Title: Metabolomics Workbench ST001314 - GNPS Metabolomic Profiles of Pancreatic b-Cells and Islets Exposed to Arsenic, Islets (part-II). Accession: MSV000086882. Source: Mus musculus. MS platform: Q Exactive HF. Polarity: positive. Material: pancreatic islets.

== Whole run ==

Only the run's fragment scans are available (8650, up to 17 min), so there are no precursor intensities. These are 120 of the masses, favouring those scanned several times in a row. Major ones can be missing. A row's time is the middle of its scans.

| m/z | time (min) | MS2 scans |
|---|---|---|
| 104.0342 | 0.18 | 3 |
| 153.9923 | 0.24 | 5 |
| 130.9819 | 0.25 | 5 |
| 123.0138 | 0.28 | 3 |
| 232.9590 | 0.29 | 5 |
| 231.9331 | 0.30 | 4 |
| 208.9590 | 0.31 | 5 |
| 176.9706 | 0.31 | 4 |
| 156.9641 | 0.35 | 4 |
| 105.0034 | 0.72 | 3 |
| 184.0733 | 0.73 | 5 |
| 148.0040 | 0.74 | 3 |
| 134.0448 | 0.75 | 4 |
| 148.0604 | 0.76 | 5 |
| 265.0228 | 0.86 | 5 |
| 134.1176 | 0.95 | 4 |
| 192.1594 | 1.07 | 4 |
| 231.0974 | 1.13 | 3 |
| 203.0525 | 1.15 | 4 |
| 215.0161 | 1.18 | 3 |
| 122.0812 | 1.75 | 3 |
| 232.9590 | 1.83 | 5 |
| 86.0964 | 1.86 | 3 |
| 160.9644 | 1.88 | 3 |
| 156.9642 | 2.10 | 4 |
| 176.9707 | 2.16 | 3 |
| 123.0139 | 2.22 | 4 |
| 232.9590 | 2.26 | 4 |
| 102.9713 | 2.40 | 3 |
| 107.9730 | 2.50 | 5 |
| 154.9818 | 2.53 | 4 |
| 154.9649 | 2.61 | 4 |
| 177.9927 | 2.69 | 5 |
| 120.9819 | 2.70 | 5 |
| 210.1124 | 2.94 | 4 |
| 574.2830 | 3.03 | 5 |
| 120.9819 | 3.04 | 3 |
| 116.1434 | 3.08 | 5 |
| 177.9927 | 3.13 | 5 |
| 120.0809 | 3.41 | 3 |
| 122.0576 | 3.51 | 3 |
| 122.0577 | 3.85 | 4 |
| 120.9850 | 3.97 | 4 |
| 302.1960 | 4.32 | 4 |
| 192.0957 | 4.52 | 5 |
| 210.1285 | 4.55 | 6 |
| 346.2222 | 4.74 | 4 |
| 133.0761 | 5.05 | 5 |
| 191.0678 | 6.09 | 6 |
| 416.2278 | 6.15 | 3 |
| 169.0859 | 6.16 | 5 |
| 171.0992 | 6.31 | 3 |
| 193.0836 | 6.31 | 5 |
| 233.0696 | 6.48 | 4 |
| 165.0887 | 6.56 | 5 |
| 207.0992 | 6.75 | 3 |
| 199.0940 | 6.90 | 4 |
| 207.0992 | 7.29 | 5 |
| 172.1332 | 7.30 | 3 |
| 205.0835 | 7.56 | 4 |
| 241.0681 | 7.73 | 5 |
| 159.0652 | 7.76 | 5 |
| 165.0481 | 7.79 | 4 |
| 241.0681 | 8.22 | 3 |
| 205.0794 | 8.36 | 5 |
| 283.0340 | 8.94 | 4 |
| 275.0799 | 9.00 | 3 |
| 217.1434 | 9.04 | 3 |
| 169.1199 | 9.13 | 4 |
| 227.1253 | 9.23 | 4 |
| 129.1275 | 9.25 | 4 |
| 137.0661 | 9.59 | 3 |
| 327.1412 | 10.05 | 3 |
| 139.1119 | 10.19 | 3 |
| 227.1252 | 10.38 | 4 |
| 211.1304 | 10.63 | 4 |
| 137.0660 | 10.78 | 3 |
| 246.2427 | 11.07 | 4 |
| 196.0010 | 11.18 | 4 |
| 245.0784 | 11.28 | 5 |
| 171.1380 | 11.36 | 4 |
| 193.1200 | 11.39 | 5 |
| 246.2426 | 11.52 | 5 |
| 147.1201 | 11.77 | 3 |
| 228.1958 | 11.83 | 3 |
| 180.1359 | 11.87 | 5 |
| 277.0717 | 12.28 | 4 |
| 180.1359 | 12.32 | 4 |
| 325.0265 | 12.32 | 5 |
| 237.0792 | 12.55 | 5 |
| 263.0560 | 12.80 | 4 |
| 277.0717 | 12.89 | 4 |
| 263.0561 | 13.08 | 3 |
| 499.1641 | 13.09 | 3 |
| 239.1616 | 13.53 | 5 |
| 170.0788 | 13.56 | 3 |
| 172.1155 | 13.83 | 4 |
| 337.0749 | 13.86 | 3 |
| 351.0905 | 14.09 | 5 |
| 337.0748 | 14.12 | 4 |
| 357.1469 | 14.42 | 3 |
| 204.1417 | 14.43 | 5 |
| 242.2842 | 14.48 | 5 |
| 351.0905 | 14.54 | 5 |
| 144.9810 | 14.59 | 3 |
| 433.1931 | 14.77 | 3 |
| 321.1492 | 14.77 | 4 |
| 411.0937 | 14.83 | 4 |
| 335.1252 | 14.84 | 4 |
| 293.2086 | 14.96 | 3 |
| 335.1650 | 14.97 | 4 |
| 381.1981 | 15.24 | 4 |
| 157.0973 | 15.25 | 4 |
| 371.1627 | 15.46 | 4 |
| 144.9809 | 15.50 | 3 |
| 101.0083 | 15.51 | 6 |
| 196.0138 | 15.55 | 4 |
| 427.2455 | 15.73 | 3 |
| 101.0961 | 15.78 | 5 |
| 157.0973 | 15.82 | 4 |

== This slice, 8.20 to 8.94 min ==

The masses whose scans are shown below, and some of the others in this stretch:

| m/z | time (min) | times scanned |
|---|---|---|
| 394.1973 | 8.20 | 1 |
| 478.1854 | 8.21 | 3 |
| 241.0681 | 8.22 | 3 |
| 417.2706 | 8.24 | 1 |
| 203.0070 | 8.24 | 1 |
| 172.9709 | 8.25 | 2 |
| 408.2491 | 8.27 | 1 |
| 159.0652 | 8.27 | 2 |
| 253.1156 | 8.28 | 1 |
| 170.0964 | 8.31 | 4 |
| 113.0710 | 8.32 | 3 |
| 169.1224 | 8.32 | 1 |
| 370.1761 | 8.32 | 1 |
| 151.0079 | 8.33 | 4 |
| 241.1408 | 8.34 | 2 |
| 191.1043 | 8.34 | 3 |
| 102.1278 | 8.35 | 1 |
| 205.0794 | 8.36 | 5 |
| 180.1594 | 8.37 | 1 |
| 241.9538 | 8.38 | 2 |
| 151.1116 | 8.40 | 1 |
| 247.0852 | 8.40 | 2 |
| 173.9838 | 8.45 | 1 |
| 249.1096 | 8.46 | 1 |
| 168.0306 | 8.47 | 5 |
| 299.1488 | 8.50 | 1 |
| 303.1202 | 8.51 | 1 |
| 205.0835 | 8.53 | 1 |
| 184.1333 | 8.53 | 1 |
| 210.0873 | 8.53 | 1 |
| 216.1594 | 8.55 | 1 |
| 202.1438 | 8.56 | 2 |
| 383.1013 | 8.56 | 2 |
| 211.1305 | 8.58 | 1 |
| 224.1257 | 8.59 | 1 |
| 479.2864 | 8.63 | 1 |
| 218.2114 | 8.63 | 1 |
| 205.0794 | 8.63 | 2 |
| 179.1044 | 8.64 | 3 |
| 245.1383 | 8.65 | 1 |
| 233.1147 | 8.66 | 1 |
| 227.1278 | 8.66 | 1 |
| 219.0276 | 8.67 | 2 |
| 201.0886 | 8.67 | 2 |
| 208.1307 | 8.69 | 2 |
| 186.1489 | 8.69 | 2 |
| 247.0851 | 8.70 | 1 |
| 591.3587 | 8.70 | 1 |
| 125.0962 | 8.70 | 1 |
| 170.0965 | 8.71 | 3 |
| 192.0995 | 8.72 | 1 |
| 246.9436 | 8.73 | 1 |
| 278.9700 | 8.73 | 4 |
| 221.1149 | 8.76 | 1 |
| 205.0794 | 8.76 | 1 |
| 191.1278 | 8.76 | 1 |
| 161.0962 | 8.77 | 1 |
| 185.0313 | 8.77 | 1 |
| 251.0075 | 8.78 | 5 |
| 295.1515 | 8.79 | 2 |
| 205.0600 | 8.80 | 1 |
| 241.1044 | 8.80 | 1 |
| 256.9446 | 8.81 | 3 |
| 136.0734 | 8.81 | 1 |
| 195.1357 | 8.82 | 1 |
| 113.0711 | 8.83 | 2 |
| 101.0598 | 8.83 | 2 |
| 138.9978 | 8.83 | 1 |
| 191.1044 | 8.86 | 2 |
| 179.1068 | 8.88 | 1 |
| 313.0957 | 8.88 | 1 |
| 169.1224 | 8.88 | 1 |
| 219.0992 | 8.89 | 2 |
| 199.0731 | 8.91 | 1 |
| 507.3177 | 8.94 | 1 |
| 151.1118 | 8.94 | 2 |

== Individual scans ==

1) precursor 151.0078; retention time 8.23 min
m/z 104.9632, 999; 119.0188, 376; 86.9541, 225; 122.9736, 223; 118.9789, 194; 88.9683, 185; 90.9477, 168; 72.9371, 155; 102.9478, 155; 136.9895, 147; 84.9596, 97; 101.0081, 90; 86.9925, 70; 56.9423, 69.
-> Reads as inorganic or metal-containing ion. (p = 0.80)

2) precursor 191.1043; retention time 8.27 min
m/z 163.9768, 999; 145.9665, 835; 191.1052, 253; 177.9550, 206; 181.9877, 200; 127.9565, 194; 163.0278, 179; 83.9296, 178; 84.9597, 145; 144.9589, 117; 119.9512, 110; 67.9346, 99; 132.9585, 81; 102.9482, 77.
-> Best ion formula, uncertain: C10H16NaO2+. Possibly formed in the source. Some main peaks are unassigned, so the spectrum may be mixed.

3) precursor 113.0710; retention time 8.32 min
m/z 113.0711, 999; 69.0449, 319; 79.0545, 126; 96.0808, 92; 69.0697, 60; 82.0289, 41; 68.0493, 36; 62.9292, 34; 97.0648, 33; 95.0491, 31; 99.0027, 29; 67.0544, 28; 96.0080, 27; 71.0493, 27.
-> C5H9N2O+; most likely C5H8N2O as [M+H]+. No structure assigned. (p = 0.86).
Assigned peaks: 113.0711 C5H9N2O+ precursor; 82.0289 C4H4NO+ (loss of CH5N); 69.0449 C3H5N2+ (loss of C2H4O); 68.0493 C4H6N+ (loss of CH3NO)
Ranked candidates for C5H8N2O [M+H]+: OCCn1ccnc1, p=32%; morpholine-4-carbonitrile, N#CN1CCOCC1, p=4%; none of these, p=64%

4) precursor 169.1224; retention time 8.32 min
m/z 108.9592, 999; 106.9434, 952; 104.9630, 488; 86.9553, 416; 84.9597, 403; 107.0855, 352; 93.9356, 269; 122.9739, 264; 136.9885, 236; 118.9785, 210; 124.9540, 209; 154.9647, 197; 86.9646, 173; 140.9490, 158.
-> C10H17O2+; most likely C10H16O2 as [M+H]+. No structure assigned. Some main peaks are unassigned, so the spectrum may be mixed.

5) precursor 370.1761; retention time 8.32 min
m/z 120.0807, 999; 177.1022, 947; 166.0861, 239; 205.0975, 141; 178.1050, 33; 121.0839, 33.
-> [M+H]+ of C20H23N3O4; a weak lead is Gly-Phe-Phe, NCC(=O)NC(Cc1ccccc1)C(=O)NC(Cc1ccccc1)C(=O)O or something close to it. (p = 0.64). Class: Carboxylic acids and derivatives.
Assigned peaks: 205.0975 C11H13N2O2+; 177.1022 C10H13N2O+; 166.0861 C9H12NO2+; 120.0807 C8H10N+

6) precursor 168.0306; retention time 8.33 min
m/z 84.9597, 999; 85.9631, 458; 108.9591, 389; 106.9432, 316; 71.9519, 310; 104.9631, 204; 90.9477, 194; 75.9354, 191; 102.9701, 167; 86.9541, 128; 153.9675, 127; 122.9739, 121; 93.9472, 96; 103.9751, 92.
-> Reads as inorganic or metal-containing ion. (p = 0.80)

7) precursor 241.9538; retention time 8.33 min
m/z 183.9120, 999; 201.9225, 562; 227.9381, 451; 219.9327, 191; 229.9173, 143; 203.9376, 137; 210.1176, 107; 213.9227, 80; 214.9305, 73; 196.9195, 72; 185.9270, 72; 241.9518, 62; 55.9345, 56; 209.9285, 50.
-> Reads as inorganic or metal-containing ion. (p = 0.80)

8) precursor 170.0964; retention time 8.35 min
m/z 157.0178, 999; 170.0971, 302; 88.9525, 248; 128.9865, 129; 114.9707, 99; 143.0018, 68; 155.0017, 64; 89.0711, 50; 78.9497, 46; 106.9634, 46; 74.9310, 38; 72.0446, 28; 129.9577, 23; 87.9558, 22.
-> Best ion formula, uncertain: C12H12N+. Some main peaks are unassigned, so the spectrum may be mixed.

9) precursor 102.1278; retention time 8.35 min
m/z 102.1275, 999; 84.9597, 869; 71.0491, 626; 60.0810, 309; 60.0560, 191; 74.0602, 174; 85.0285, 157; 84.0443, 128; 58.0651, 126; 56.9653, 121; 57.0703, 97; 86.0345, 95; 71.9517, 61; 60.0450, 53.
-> C6H16N+; most likely C6H15N as [M+H]+. No structure assigned.

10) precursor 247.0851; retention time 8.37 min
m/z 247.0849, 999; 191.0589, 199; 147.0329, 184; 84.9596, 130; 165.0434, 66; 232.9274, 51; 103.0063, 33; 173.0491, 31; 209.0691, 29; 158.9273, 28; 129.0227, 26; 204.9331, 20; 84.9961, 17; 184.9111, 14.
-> Reads as calcium adduct ion (CaC9H19O5+). (p = 0.60)

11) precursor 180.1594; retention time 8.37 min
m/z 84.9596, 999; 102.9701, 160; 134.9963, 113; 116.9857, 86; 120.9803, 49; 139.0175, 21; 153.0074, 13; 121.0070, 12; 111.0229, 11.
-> Best ion formula, uncertain: C8H22NO3+. Some main peaks are unassigned, so the spectrum may be mixed.

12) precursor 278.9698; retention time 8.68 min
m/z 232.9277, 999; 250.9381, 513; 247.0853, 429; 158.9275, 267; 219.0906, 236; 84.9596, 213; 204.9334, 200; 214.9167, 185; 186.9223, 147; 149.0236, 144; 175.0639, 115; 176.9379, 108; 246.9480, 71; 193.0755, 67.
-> Reads as inorganic or metal-containing ion. This scan alone may not settle the call. (p = 0.78)

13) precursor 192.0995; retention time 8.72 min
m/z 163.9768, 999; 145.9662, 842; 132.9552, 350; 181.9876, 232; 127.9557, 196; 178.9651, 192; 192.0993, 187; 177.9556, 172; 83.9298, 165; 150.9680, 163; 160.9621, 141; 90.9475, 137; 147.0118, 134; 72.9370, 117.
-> Reads as inorganic or metal-containing ion. (p = 0.80)

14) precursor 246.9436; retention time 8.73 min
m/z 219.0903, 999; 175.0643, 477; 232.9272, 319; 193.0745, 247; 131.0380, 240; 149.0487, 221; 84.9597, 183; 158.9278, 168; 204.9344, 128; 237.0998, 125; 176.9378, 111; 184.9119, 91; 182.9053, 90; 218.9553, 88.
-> Reads as inorganic or metal-containing ion. This scan alone may not settle the call. (p = 0.78)

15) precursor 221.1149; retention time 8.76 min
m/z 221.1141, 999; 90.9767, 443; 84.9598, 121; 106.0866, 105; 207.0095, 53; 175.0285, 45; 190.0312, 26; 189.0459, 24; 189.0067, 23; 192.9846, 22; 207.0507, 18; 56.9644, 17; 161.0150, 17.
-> The ion is C11H18NaO3+. This ion alone may not settle the call.

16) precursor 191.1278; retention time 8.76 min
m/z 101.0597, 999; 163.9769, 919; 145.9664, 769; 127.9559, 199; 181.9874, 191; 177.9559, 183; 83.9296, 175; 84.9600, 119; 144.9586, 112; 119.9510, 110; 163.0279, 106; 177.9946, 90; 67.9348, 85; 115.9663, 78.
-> The ion is C9H19O4+. This scan alone may not settle the call. Some main peaks are unassigned, so the spectrum may be mixed.

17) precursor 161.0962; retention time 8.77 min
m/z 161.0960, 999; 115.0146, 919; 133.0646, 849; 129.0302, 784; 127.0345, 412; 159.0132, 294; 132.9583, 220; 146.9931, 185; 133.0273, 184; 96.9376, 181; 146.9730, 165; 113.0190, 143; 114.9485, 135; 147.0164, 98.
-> Best ion formula, uncertain: C11H13O+. This ion alone may not settle the call. Some main peaks are unassigned, so the spectrum may be mixed.

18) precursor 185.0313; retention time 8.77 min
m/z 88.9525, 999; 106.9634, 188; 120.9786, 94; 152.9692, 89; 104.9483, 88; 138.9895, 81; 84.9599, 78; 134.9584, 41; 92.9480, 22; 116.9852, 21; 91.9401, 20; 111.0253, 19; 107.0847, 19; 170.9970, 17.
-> Reads as inorganic or metal-containing ion. (p = 0.80)

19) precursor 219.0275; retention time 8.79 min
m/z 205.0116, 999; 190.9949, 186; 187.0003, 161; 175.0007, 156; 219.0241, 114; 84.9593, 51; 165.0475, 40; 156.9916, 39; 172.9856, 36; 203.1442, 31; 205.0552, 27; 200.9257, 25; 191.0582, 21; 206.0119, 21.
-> Losses from the precursor: C2H4 to 190.9949, CH4O to 187.0003.

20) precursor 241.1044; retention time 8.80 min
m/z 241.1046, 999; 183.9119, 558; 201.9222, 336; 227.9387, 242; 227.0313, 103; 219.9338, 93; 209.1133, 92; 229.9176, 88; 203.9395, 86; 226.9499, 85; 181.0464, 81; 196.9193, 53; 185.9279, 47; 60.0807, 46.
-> Best ion formula, uncertain: C10H18NaO5+. This ion alone may not settle the call. Some main peaks are unassigned, so the spectrum may be mixed.

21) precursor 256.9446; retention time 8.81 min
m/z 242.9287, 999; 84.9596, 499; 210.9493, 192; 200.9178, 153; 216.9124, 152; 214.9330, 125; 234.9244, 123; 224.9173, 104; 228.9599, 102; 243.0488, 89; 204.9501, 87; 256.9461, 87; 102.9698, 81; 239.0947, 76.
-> Reads as inorganic or metal-containing ion. (p = 0.80)

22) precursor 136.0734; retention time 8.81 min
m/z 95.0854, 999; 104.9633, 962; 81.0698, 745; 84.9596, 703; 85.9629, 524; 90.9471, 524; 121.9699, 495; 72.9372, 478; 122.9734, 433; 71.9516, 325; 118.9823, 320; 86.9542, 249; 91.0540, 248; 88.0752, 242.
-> Reads as inorganic or metal-containing ion. (p = 0.80)

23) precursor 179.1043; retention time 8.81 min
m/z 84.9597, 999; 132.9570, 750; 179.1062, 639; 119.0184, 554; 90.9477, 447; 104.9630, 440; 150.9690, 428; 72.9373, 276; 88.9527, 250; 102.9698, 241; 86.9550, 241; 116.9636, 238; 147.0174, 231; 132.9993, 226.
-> No annotation.

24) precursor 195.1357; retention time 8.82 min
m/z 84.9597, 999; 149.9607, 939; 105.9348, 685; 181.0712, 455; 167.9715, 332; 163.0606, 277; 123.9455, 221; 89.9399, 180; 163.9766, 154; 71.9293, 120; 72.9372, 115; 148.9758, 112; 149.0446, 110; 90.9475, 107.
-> Reads as inorganic or metal-containing ion. (p = 0.80)

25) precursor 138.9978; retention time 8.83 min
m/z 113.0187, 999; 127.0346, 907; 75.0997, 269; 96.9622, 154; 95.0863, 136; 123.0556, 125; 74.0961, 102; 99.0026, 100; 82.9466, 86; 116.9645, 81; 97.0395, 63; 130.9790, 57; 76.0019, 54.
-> Unknown.

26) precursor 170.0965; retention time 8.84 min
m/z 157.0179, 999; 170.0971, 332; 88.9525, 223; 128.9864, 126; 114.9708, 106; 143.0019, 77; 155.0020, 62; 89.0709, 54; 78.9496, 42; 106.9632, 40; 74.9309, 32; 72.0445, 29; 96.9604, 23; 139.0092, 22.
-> Best ion formula, uncertain: C12H12N+. Some main peaks are unassigned, so the spectrum may be mixed.

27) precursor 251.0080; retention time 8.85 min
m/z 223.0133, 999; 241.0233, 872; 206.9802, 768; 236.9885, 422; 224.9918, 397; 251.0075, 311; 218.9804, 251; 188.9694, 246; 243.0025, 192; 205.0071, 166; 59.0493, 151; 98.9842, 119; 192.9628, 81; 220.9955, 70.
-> Losses from the precursor: CO to 223.0133.

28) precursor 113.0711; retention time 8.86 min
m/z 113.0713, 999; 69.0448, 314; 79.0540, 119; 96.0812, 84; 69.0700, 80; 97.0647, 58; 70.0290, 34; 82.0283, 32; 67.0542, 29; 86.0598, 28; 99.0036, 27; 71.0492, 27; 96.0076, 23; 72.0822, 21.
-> C5H9N2O+; most likely C5H8N2O as [M+H]+. No structure assigned. (p = 0.86).
Assigned peaks: 113.0713 C5H9N2O+ precursor; 86.0598 C4H8NO+ (loss of HCN); 82.0283 C4H4NO+ (loss of CH5N); 70.0290 C3H4NO+ (loss of C2H5N); 69.0448 C3H5N2+ (loss of C2H4O)
Ranked candidates for C5H8N2O [M+H]+: OCCn1ccnc1, p=32%; morpholine-4-carbonitrile, N#CN1CCOCC1, p=4%; none of these, p=64%

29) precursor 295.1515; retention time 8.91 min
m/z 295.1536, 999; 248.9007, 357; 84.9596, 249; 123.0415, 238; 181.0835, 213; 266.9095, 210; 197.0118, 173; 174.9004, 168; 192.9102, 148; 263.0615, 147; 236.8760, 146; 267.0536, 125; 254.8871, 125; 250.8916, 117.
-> Reads as inorganic or metal-containing ion. (p = 0.80)

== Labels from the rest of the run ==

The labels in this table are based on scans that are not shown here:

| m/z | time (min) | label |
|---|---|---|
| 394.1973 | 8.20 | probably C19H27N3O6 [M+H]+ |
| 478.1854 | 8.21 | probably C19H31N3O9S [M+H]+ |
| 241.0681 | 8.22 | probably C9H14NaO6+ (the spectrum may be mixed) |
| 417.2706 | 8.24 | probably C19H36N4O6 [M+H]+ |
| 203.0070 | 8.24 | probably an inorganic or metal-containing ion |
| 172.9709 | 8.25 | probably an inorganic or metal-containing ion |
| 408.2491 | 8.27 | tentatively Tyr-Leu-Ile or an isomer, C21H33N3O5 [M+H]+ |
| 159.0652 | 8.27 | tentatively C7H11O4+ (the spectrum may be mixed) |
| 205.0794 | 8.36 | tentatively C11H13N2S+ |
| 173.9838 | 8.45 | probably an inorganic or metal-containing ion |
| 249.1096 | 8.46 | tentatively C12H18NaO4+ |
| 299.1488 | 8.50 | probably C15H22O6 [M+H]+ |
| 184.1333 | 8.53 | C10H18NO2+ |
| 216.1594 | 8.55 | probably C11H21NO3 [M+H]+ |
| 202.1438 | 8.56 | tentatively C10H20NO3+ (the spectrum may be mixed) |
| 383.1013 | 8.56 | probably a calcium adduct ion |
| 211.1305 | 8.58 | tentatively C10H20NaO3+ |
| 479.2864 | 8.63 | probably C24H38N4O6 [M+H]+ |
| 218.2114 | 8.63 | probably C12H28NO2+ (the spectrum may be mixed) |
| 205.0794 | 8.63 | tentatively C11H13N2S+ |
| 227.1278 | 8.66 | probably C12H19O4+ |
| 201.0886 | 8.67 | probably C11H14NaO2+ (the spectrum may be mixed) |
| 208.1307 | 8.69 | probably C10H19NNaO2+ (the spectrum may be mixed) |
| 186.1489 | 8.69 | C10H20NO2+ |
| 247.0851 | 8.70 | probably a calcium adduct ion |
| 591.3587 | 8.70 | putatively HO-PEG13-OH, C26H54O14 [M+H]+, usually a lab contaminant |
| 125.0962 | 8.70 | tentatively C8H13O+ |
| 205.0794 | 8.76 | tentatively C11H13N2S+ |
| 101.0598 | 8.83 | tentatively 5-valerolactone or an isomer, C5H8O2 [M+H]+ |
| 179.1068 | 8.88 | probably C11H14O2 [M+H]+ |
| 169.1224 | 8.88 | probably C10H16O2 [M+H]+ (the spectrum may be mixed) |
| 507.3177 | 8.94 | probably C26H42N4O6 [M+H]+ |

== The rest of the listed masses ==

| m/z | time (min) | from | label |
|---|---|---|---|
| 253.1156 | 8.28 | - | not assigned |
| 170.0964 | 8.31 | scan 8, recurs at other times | tentatively C12H12N+ (the spectrum may be mixed) (perhaps background, or a peak's tail) |
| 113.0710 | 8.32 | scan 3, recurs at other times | probably C5H8N2O [M+H]+ (perhaps background, or a peak's tail) |
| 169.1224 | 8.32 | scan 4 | probably C10H16O2 [M+H]+ (the spectrum may be mixed) |
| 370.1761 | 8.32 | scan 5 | tentatively Gly-Phe-Phe or an isomer, C20H23N3O4 [M+H]+ |
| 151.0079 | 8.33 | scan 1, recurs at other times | probably an inorganic or metal-containing ion (perhaps background, or a peak's tail) |
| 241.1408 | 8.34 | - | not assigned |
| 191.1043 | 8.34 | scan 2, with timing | probably [M+Na]+ of the molecule that gives 169.1224 (C10H16O2) |
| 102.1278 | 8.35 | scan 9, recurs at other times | probably C6H15N [M+H]+ (perhaps background, or a peak's tail) |
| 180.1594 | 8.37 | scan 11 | tentatively C8H22NO3+ (the spectrum may be mixed) |
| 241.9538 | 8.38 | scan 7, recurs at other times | probably an inorganic or metal-containing ion (perhaps background, or a peak's tail) |
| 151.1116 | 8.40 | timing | probably [M+H-H2O]+ of the molecule that gives 169.1224 (C10H16O2) |
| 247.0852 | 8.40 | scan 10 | probably a calcium adduct ion |
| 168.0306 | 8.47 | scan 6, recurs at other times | probably an inorganic or metal-containing ion (perhaps background, or a peak's tail) |
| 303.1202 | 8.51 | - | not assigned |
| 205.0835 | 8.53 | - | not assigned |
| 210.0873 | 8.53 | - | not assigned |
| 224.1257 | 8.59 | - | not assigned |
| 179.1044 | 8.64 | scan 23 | not assigned |
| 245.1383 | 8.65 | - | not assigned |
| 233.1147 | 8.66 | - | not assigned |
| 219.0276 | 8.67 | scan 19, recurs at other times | not assigned (perhaps background, or a peak's tail) |
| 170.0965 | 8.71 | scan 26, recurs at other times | tentatively C12H12N+ (the spectrum may be mixed) (perhaps background, or a peak's tail) |
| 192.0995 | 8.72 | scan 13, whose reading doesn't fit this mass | not assigned |
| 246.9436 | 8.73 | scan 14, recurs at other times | probably an inorganic or metal-containing ion (perhaps background, or a peak's tail) |
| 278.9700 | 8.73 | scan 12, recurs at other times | probably an inorganic or metal-containing ion (perhaps background, or a peak's tail) |
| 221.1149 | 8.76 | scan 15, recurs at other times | probably C11H18NaO3+ (perhaps background, or a peak's tail) |
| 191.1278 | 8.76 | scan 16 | probably C9H19O4+ (the spectrum may be mixed) |
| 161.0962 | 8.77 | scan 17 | tentatively C11H13O+ (the spectrum may be mixed) |
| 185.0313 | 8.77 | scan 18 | probably an inorganic or metal-containing ion |
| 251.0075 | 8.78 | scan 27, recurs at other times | not assigned (perhaps background, or a peak's tail) |
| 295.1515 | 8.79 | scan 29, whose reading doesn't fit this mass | not assigned |
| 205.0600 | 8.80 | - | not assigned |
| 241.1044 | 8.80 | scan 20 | tentatively C10H18NaO5+ (the spectrum may be mixed) |
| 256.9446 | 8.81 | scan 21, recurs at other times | probably an inorganic or metal-containing ion (perhaps background, or a peak's tail) |
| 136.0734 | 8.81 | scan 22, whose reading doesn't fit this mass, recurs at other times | not assigned (perhaps background, or a peak's tail) |
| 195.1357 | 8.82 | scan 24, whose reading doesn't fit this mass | not assigned |
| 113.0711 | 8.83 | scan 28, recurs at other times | probably C5H8N2O [M+H]+ (perhaps background, or a peak's tail) |
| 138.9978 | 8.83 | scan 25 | not assigned |
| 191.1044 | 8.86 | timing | probably [M+Na]+ of the molecule that gives 169.1224 (C10H16O2) |
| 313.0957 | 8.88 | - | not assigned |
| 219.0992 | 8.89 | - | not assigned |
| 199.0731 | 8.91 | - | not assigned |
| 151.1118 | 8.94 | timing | probably [M+H-H2O]+ of the molecule that gives 169.1224 (C10H16O2) |

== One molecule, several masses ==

- At 8.32 min, 3 masses probably come from one molecule, C10H16O2: 169.1224 [M+H]+, 191.1043 [M+Na]+ and 151.1116 [M+H-H2O]+.
- At 8.88 min, 3 masses probably come from one molecule, C10H16O2: 169.1224 [M+H]+, 191.1044 [M+Na]+ and 151.1118 [M+H-H2O]+.